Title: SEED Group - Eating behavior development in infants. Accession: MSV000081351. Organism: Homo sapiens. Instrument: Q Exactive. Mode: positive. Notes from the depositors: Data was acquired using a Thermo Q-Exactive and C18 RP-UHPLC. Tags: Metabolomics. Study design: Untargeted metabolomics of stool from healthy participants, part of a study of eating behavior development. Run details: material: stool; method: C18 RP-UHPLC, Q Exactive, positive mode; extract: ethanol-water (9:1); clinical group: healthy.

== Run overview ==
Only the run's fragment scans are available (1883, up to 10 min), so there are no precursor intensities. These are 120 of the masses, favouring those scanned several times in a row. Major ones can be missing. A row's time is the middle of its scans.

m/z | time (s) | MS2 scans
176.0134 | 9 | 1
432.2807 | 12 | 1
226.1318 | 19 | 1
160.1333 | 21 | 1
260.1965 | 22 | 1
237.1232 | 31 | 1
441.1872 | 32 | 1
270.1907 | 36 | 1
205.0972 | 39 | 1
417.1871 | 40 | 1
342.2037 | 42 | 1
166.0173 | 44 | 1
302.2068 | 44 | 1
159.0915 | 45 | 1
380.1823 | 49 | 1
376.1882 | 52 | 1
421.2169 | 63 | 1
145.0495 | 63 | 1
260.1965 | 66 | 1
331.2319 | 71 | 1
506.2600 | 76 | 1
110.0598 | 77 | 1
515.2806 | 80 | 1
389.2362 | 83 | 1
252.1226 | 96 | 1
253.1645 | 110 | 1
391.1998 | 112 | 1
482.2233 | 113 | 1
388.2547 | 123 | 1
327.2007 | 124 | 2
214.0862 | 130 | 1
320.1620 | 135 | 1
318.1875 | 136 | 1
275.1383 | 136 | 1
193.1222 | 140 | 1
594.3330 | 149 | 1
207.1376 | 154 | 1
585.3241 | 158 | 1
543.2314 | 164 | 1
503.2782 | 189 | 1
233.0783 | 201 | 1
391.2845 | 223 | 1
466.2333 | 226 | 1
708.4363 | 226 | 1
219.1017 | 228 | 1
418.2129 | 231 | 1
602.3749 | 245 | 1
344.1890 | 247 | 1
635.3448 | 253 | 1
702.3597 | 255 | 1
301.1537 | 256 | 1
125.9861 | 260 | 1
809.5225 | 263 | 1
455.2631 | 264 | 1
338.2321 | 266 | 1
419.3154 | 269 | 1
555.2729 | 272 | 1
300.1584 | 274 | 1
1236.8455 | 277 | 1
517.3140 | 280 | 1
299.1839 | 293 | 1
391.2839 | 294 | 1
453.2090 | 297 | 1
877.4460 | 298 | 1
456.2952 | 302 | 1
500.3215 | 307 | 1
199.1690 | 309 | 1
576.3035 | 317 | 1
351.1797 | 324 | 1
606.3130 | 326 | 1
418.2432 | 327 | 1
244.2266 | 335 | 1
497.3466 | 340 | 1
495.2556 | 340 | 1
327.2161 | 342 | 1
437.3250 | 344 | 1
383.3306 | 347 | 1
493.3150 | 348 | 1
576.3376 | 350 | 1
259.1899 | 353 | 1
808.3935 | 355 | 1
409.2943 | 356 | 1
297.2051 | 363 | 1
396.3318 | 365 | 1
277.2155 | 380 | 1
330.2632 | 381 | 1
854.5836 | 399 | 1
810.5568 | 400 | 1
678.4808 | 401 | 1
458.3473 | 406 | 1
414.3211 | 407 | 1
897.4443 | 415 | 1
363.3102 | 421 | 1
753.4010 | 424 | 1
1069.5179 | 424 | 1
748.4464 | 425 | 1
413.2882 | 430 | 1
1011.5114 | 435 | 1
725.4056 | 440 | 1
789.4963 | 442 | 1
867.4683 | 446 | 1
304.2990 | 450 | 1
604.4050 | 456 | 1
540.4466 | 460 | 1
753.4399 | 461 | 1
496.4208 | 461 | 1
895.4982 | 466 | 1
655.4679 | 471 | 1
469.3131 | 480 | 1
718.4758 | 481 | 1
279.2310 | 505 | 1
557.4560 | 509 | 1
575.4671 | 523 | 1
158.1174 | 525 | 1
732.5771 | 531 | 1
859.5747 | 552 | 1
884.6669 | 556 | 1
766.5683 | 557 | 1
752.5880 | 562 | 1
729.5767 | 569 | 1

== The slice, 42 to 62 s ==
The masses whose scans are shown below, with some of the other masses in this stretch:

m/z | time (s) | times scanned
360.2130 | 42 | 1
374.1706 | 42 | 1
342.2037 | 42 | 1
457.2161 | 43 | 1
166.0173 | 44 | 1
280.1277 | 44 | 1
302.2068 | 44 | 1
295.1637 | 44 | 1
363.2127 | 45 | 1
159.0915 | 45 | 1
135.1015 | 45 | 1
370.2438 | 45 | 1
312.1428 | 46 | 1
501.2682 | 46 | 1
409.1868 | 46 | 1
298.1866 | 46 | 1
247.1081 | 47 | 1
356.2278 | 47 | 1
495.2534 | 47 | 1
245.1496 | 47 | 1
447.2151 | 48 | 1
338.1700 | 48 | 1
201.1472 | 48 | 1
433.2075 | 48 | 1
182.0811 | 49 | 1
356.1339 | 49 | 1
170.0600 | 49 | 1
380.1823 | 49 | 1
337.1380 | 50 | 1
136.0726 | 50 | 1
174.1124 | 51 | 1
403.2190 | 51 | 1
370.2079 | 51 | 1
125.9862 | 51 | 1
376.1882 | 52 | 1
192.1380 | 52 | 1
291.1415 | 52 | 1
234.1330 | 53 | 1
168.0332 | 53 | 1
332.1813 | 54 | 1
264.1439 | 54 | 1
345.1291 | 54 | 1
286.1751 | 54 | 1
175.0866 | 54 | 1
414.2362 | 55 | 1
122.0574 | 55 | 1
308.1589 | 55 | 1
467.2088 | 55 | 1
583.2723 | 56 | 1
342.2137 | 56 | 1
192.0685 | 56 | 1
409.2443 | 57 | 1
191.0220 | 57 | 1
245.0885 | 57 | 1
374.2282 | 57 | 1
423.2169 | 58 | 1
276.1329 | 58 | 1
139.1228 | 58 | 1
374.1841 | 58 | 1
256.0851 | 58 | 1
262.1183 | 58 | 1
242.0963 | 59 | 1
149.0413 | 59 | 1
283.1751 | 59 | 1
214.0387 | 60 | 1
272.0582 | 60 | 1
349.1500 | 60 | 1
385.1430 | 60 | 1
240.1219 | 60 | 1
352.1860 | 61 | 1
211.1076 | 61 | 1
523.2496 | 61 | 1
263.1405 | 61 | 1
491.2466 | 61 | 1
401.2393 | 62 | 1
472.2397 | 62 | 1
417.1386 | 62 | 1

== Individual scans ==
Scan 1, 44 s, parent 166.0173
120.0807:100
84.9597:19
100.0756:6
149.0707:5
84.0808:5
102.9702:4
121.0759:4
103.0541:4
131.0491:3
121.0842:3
No confident match or formula.

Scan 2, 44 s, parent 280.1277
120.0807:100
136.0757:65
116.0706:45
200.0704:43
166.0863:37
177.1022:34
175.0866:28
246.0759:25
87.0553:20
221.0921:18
Level 3: C13H17N3O4 | [M+H]+ | asparaginyl-phenylalanine or isomer | NC(=O)CC(N)C(=O)NC(Cc1ccccc1)C(=O)O. Belongs to Carboxylic acids and derivatives.

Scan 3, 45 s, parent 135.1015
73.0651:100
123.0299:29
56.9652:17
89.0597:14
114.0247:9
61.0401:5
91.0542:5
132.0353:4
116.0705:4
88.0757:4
Ion C6H15O3+, likely [M+H]+ of C6H14O3; structure open. Likely class: Organooxygen compounds.
Possible structures for C6H14O3 [M+H]+ (probability): 2-(2-Ethoxyethoxy)ethanol, CCOCCOCCO 0.47; not listed 0.53

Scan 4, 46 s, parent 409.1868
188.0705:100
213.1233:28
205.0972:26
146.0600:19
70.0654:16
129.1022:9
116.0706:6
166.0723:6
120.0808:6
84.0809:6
Peaks explained: 205.0972 C11H13N2O2+, 188.0705 C11H10NO2+, 146.0600 C9H8NO+. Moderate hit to Tryptophan, NC(Cc1c[nH]c2ccccc12)C(=O)O; C11H12N2O2 as [2M+H]+. The formula is firmer than the structure. Compound class: Organoheterocyclic compounds > Indoles and derivatives.

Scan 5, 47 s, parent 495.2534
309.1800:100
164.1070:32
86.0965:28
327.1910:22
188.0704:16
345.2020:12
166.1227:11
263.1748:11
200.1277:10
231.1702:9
Fragments with one fitting formula: 86.0965 C5H12N+.

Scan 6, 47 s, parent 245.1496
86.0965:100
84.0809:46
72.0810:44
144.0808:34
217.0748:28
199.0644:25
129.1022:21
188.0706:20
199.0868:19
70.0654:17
Peaks explained: 86.0965 C5H12N+, 84.0809 C5H10N+, 72.0810 C4H10N+. Ion C11H21N2O4+, likely [M+H]+ of C11H20N2O4; structure open. Likely class: Carboxylic acids and derivatives.

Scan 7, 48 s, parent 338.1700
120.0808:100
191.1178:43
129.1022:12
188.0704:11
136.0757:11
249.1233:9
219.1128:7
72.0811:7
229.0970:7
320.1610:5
Ion C16H24N3O5+, likely [M+H]+ of C16H23N3O5; structure open.
Possible structures for C16H23N3O5 [M+H]+ (probability): Ala-Phe-Thr, CC(N)C(=O)NC(Cc1ccccc1)C(=O)NC(C(=O)O)C(C)O 0.09; Phe-Ala-Thr, CC(NC(=O)C(N)Cc1ccccc1)C(=O)NC(C(=O)O)C(C)O 0.04; not listed 0.87

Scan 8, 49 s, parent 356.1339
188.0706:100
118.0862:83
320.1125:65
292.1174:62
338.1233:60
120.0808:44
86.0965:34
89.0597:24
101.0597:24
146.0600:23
Peaks explained: 188.0706 C11H10NO2+, 118.0862 C5H12NO2+. Ion C16H22NO8+, likely [M+H]+ of C16H21NO8; structure open. Likely class: Carboxylic acids and derivatives.

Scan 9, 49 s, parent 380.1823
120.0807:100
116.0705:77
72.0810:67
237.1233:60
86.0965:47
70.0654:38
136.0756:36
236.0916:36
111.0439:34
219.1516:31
Assigned ions: 237.1233 C12H17N2O3+, 120.0807 C8H10N+, 116.0705 C5H10NO2+, 72.0810 C4H10N+. Ion C18H26N3O6+, likely [M+H]+ of C18H25N3O6; structure open. Likely class: Carboxylic acids and derivatives.
Possible structures for C18H25N3O6 [M+H]+ (probability): Thr-Tyr-Pro, CC(O)C(N)C(=O)NC(Cc1ccc(O)cc1)C(=O)N1CCCC1C(=O)O 0.11; Tyr-Thr-Pro, CC(O)C(NC(=O)C(N)Cc1ccc(O)cc1)C(=O)N1CCCC1C(=O)O 0.04; not listed 0.85

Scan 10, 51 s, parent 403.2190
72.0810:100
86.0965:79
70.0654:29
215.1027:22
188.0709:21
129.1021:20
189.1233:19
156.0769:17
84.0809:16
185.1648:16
Assigned ions: 86.0965 C5H12N+, 72.0810 C4H10N+. Ion C17H31N4O7+, likely [M+H]+ of C17H30N4O7; structure open.

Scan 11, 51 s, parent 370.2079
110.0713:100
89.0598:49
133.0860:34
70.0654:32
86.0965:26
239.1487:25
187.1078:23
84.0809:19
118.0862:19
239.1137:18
Ion C16H28N5O5+, likely [M+H]+ of C16H27N5O5; structure open.

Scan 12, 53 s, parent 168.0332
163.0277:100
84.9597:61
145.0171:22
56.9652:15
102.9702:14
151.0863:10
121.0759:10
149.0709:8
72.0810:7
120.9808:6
Fragments with one fitting formula: 72.0810 C4H10N+.

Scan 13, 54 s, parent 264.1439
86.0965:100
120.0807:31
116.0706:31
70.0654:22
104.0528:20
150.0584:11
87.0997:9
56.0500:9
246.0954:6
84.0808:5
Ranked ion formulas (unconfirmed): C11H22NO6+, score 0.49. Fragments with one fitting formula: 116.0706 C5H10NO2+, 86.0965 C5H12N+, 70.0654 C4H8N+, 56.0500 C3H6N+.

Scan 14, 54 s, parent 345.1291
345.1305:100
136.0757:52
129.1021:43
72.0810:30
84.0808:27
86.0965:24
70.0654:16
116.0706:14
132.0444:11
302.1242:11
Ranked ion formulas (unconfirmed): C14H21N2O8+, score 0.81. Top candidate: [M+H]+ of C14H20N2O8. Assuming C14H21N2O8+: assigned ions: 136.0757 C8H10NO+, 129.1021 C6H13N2O+, 84.0808 C5H10N+, 72.0810 C4H10N+. Neutral losses: HNCO to 302.1242.

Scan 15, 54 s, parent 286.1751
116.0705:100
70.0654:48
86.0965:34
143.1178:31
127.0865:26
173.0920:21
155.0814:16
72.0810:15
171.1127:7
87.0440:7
Tentatively Ala-Val-Pro, CC(N)C(=O)NC(C(=O)N1CCCC1C(=O)O)C(C)C or a related isomer (C13H23N3O4, [M+H]+). Likely class: Carboxylic acids and derivatives.
Possible structures for C13H23N3O4 [M+H]+ (probability): Ala-Val-Pro, CC(N)C(=O)NC(C(=O)N1CCCC1C(=O)O)C(C)C 0.30; Val-Ala-Pro, CC(NC(=O)C(N)C(C)C)C(=O)N1CCCC1C(=O)O 0.04; CC(C)CC(N)C(=O)NCC(=O)N1CCCC1C(=O)O 0.04; not listed 0.62

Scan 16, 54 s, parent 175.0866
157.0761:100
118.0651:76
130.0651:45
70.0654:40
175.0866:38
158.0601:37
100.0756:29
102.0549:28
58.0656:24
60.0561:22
Ion C10H11N2O+, likely [M+H]+ of C10H10N2O; structure open. A better scan would help confirm this.
Possible structures for C10H10N2O [M+H]+ (probability): 2-amino-1-(1H-indol-3-yl)ethanone, NCC(=O)c1c[nH]c2ccccc12 0.30; not listed 0.70

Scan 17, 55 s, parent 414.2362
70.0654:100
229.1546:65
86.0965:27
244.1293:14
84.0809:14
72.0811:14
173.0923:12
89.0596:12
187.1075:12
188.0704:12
Fragment formulas: 244.1293 C10H18N3O4+, 229.1546 C11H21N2O3+, 86.0965 C5H12N+, 70.0654 C4H8N+. Ion C18H32N5O6+, likely [M+H]+ of C18H31N5O6; structure open.

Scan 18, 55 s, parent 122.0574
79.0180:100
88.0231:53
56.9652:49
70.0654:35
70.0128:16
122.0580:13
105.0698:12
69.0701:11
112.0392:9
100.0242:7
Fragments with one fitting formula: 70.0654 C4H8N+, 69.0701 C5H9+.

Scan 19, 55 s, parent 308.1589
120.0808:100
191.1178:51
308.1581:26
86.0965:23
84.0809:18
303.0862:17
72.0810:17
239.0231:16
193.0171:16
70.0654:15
Elutes with scan 15, and together they fit one molecule, C13H23N3O4, as [M+H]+ there and [M+Na]+ here. That would make the ion C13H23N3NaO4+.

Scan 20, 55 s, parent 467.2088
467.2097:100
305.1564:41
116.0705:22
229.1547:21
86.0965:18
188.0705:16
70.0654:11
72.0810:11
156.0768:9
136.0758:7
Neutral losses: C6H10O5 to 305.1564. Fragments with one fitting formula: 136.0758 C8H10NO+, 116.0705 C5H10NO2+, 86.0965 C5H12N+, 72.0810 C4H10N+, 70.0654 C4H8N+.

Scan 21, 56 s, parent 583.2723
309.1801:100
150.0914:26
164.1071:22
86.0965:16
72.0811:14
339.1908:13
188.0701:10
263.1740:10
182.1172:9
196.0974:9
Fragments with one fitting formula: 86.0965 C5H12N+, 72.0811 C4H10N+.

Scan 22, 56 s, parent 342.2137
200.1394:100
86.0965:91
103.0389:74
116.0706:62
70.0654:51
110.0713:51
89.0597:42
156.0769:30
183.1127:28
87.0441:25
Fragments with one fitting formula: 116.0706 C5H10NO2+, 103.0389 C4H7O3+, 89.0597 C4H9O2+, 86.0965 C5H12N+, 70.0654 C4H8N+.

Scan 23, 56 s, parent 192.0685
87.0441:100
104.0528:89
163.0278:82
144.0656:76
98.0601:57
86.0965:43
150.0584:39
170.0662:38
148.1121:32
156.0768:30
Tentative composition C7H14NO3S+. The call may need more than this one scan.
Possible structures for C7H13NO3S [M+H]+ (probability): N-acetyl-dl-methionine, CSCCC(NC(C)=O)C(=O)O 0.54; not listed 0.46

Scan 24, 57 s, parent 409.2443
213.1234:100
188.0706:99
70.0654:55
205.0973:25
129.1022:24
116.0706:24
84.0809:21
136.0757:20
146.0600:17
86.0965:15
Ranked ion formulas (unconfirmed): C20H33N4O5+, score 0.22. Fragments with one fitting formula: 116.0706 C5H10NO2+, 86.0965 C5H12N+, 84.0809 C5H10N+, 70.0654 C4H8N+.

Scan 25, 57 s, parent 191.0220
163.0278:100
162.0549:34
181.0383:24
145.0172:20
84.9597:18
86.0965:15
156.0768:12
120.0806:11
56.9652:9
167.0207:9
Probably not a sample metabolite as such: calcium adduct ion, CaC6H10NO2Na+.

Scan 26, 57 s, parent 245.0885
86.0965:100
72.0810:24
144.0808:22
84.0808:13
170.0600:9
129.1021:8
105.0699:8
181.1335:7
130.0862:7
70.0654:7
Tentatively Glycyl-phenylalanine, NCC(=O)NC(Cc1ccccc1)C(=O)O or a related isomer (C11H14N2O3, [M+Na]+). This ion alone may not settle the call.

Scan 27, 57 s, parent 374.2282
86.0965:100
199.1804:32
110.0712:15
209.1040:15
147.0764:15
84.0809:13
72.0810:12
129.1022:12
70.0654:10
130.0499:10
Assigned ions: 199.1804 C11H23N2O+, 86.0965 C5H12N+. Ion C17H32N3O6+, likely [M+H]+ of C17H31N3O6; structure open.
Possible structures for C17H31N3O6 [M+H]+ (probability): Leu-Leu-Glu, CC(C)CC(N)C(=O)NC(CC(C)C)C(=O)NC(CCC(=O)O)C(=O)O 0.11; Ile-Leu-Glu, CCC(C)C(N)C(=O)NC(CC(C)C)C(=O)NC(CCC(=O)O)C(=O)O 0.06; Ile-Ile-Glu, CCC(C)C(N)C(=O)NC(C(=O)NC(CCC(=O)O)C(=O)O)C(C)CC 0.04; not listed 0.79

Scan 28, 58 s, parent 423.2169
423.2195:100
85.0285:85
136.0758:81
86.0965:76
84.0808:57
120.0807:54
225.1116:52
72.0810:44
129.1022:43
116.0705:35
Fragments with one fitting formula: 120.0807 C8H10N+, 86.0965 C5H12N+, 85.0285 C4H5O2+, 84.0808 C5H10N+, 72.0810 C4H10N+.

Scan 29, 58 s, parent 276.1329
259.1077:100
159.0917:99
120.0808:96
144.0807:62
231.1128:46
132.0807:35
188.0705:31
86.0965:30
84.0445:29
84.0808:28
Tentatively tryptophylalanine, CC(NC(=O)C(N)Cc1c[nH]c2ccccc12)C(=O)O or a related isomer (C14H17N3O3, [M+H]+). Likely class: Carboxylic acids and derivatives.

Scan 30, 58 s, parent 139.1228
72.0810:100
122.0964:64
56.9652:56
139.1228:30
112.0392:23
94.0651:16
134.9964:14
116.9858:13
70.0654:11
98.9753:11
Composition C8H15N2+; not identified further. May be an in-source fragment.

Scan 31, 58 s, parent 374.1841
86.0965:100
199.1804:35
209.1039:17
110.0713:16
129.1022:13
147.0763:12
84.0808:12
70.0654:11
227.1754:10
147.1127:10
Fragments with one fitting formula: 147.1127 C6H15N2O2+, 147.0763 C5H11N2O3+, 86.0965 C5H12N+, 84.0808 C5H10N+, 70.0654 C4H8N+.

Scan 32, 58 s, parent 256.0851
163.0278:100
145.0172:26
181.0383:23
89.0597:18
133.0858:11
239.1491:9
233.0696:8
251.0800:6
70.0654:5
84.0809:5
Fragments with one fitting formula: 89.0597 C4H9O2+, 70.0654 C4H8N+.

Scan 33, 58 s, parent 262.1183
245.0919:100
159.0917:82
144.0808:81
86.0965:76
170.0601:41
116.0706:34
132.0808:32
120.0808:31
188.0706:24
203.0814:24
Losses: H3N (ammonia) to 245.0919. Diagnostic: 159.0917 tryptophan immonium. Tentative: Trp-gly (C13H15N3O3, [M+H]+), NC(Cc1c[nH]c2ccccc12)C(=O)NCC(=O)O, or a close isomer. Compound class: Organic acids and derivatives > Carboxylic acids and derivatives.

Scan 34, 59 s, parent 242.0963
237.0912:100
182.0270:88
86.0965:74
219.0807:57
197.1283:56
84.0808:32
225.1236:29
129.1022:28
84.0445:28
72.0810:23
Fragments with one fitting formula: 86.0965 C5H12N+, 84.0808 C5H10N+, 84.0445 C4H6NO+, 72.0810 C4H10N+.

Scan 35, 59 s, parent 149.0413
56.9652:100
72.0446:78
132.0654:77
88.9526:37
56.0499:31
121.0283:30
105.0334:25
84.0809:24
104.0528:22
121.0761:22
No confident match or formula.

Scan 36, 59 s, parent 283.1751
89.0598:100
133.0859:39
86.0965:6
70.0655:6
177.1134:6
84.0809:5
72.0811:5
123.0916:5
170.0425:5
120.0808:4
[M+H]+ of C12H26O7; best candidate, uncertain: Hexaethylene glycol, OCCOCCOCCOCCOCCOCCO.
Possible structures for C12H26O7 [M+H]+ (probability): Hexaethylene glycol, OCCOCCOCCOCCOCCOCCO 0.63; not listed 0.37

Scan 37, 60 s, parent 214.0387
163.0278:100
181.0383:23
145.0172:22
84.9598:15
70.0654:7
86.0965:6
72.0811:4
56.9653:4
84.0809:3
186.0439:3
Tentative composition C14H4N3+. May be an in-source fragment.

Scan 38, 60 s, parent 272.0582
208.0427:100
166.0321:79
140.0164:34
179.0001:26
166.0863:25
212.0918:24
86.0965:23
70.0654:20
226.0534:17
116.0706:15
Ion C11H14NO5S+, likely [M+H]+ of C11H13NO5S; structure open.

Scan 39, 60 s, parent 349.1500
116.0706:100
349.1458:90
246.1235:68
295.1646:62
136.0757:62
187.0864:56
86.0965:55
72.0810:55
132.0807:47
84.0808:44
Assigned product ions: 246.1235 C13H16N3O2+, 187.0864 C11H11N2O+, 136.0757 C8H10NO+, 116.0706 C5H10NO2+. Tentative composition C16H21N4O5+.
Possible structures for C16H20N4O5 [M+H]+ (probability): NC(CO)C(=O)NC(Cc1c[nH]c2ccccc12)C(=O)NCC(=O)O 0.21; NCC(=O)NC(CO)C(=O)NC(Cc1c[nH]c2ccccc12)C(=O)O 0.08; NC(CO)C(=O)NCC(=O)NC(Cc1c[nH]c2ccccc12)C(=O)O 0.08; NC(Cc1c[nH]c2ccccc12)C(=O)NC(CO)C(=O)NCC(=O)O 0.07; not listed 0.56

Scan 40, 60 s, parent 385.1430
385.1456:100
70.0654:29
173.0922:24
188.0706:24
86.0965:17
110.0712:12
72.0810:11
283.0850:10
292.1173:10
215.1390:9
Fragments with one fitting formula: 86.0965 C5H12N+, 72.0810 C4H10N+, 70.0654 C4H8N+.

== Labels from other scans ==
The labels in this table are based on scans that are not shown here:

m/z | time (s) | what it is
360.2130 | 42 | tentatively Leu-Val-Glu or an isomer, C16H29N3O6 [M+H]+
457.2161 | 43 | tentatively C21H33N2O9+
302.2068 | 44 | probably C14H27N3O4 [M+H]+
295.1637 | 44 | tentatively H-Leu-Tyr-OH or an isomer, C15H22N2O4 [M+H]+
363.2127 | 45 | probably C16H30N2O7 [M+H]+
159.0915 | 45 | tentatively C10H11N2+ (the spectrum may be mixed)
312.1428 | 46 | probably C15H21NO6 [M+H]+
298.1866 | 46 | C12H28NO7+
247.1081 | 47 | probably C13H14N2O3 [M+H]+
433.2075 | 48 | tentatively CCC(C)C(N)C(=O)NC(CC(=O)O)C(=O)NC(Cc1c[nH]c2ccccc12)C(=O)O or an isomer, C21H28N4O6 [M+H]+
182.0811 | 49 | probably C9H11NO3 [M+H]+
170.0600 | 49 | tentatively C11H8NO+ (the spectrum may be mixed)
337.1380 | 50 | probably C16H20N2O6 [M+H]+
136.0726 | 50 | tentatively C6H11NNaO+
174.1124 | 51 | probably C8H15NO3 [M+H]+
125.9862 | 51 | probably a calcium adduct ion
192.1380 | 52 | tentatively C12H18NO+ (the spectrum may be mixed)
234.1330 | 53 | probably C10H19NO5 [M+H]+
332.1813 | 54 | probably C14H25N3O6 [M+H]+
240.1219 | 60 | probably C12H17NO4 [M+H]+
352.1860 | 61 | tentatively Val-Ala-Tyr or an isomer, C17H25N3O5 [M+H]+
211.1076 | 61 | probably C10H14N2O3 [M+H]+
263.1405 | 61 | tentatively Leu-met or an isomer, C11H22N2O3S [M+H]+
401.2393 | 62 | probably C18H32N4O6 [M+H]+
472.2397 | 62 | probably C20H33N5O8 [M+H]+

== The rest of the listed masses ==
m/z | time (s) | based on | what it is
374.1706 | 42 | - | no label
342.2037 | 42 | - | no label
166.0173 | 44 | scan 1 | no label
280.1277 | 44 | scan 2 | tentatively asparaginyl-phenylalanine or an isomer, C13H17N3O4 [M+H]+
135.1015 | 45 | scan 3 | probably C6H14O3 [M+H]+
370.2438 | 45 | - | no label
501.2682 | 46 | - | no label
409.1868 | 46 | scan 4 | tentatively Tryptophan or an isomer, C11H12N2O2 [2M+H]+
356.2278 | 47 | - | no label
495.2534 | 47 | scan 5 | no label
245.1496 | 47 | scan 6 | probably C11H20N2O4 [M+H]+
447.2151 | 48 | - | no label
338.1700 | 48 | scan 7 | probably C16H23N3O5 [M+H]+
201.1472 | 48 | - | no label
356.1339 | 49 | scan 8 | probably C16H21NO8 [M+H]+
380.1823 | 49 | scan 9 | probably C18H25N3O6 [M+H]+
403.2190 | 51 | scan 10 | probably C17H30N4O7 [M+H]+
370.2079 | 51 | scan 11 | probably C16H27N5O5 [M+H]+
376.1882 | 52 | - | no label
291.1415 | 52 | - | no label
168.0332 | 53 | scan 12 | no label
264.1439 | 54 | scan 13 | no label
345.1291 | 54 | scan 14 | no label
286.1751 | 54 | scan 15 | tentatively Ala-Val-Pro or an isomer, C13H23N3O4 [M+H]+
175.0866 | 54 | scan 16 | probably C10H10N2O [M+H]+
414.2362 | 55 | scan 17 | probably C18H31N5O6 [M+H]+
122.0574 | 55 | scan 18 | no label
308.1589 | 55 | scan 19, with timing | probably [M+Na]+ of the molecule that gives 286.1751 (tentatively Ala-Val-Pro or an isomer)
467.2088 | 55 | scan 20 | no label
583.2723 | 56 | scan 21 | no label
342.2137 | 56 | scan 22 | no label
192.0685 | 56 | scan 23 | tentatively C7H14NO3S+
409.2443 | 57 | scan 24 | no label
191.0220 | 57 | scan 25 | probably a calcium adduct ion
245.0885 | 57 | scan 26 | tentatively Glycyl-phenylalanine or an isomer, C11H14N2O3 [M+Na]+
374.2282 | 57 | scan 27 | probably C17H31N3O6 [M+H]+
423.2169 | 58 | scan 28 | no label
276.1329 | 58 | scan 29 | tentatively tryptophylalanine or an isomer, C14H17N3O3 [M+H]+
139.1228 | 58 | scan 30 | C8H15N2+
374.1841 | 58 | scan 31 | no label
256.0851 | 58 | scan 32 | no label
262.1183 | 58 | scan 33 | tentatively Trp-gly or an isomer, C13H15N3O3 [M+H]+
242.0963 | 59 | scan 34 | no label
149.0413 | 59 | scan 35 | no label
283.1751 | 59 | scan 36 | tentatively Hexaethylene glycol, C12H26O7 [M+H]+, usually a lab contaminant
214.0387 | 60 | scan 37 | tentatively C14H4N3+
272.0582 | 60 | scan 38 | probably C11H13NO5S [M+H]+
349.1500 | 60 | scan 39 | tentatively C16H21N4O5+
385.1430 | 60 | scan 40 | no label
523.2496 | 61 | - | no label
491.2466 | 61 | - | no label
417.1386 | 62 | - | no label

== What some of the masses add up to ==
- At 54 s, 2 masses probably come from one molecule, tentatively Ala-Val-Pro or an isomer (C13H23N3O4): 286.1751 [M+H]+ and 308.1589 [M+Na]+.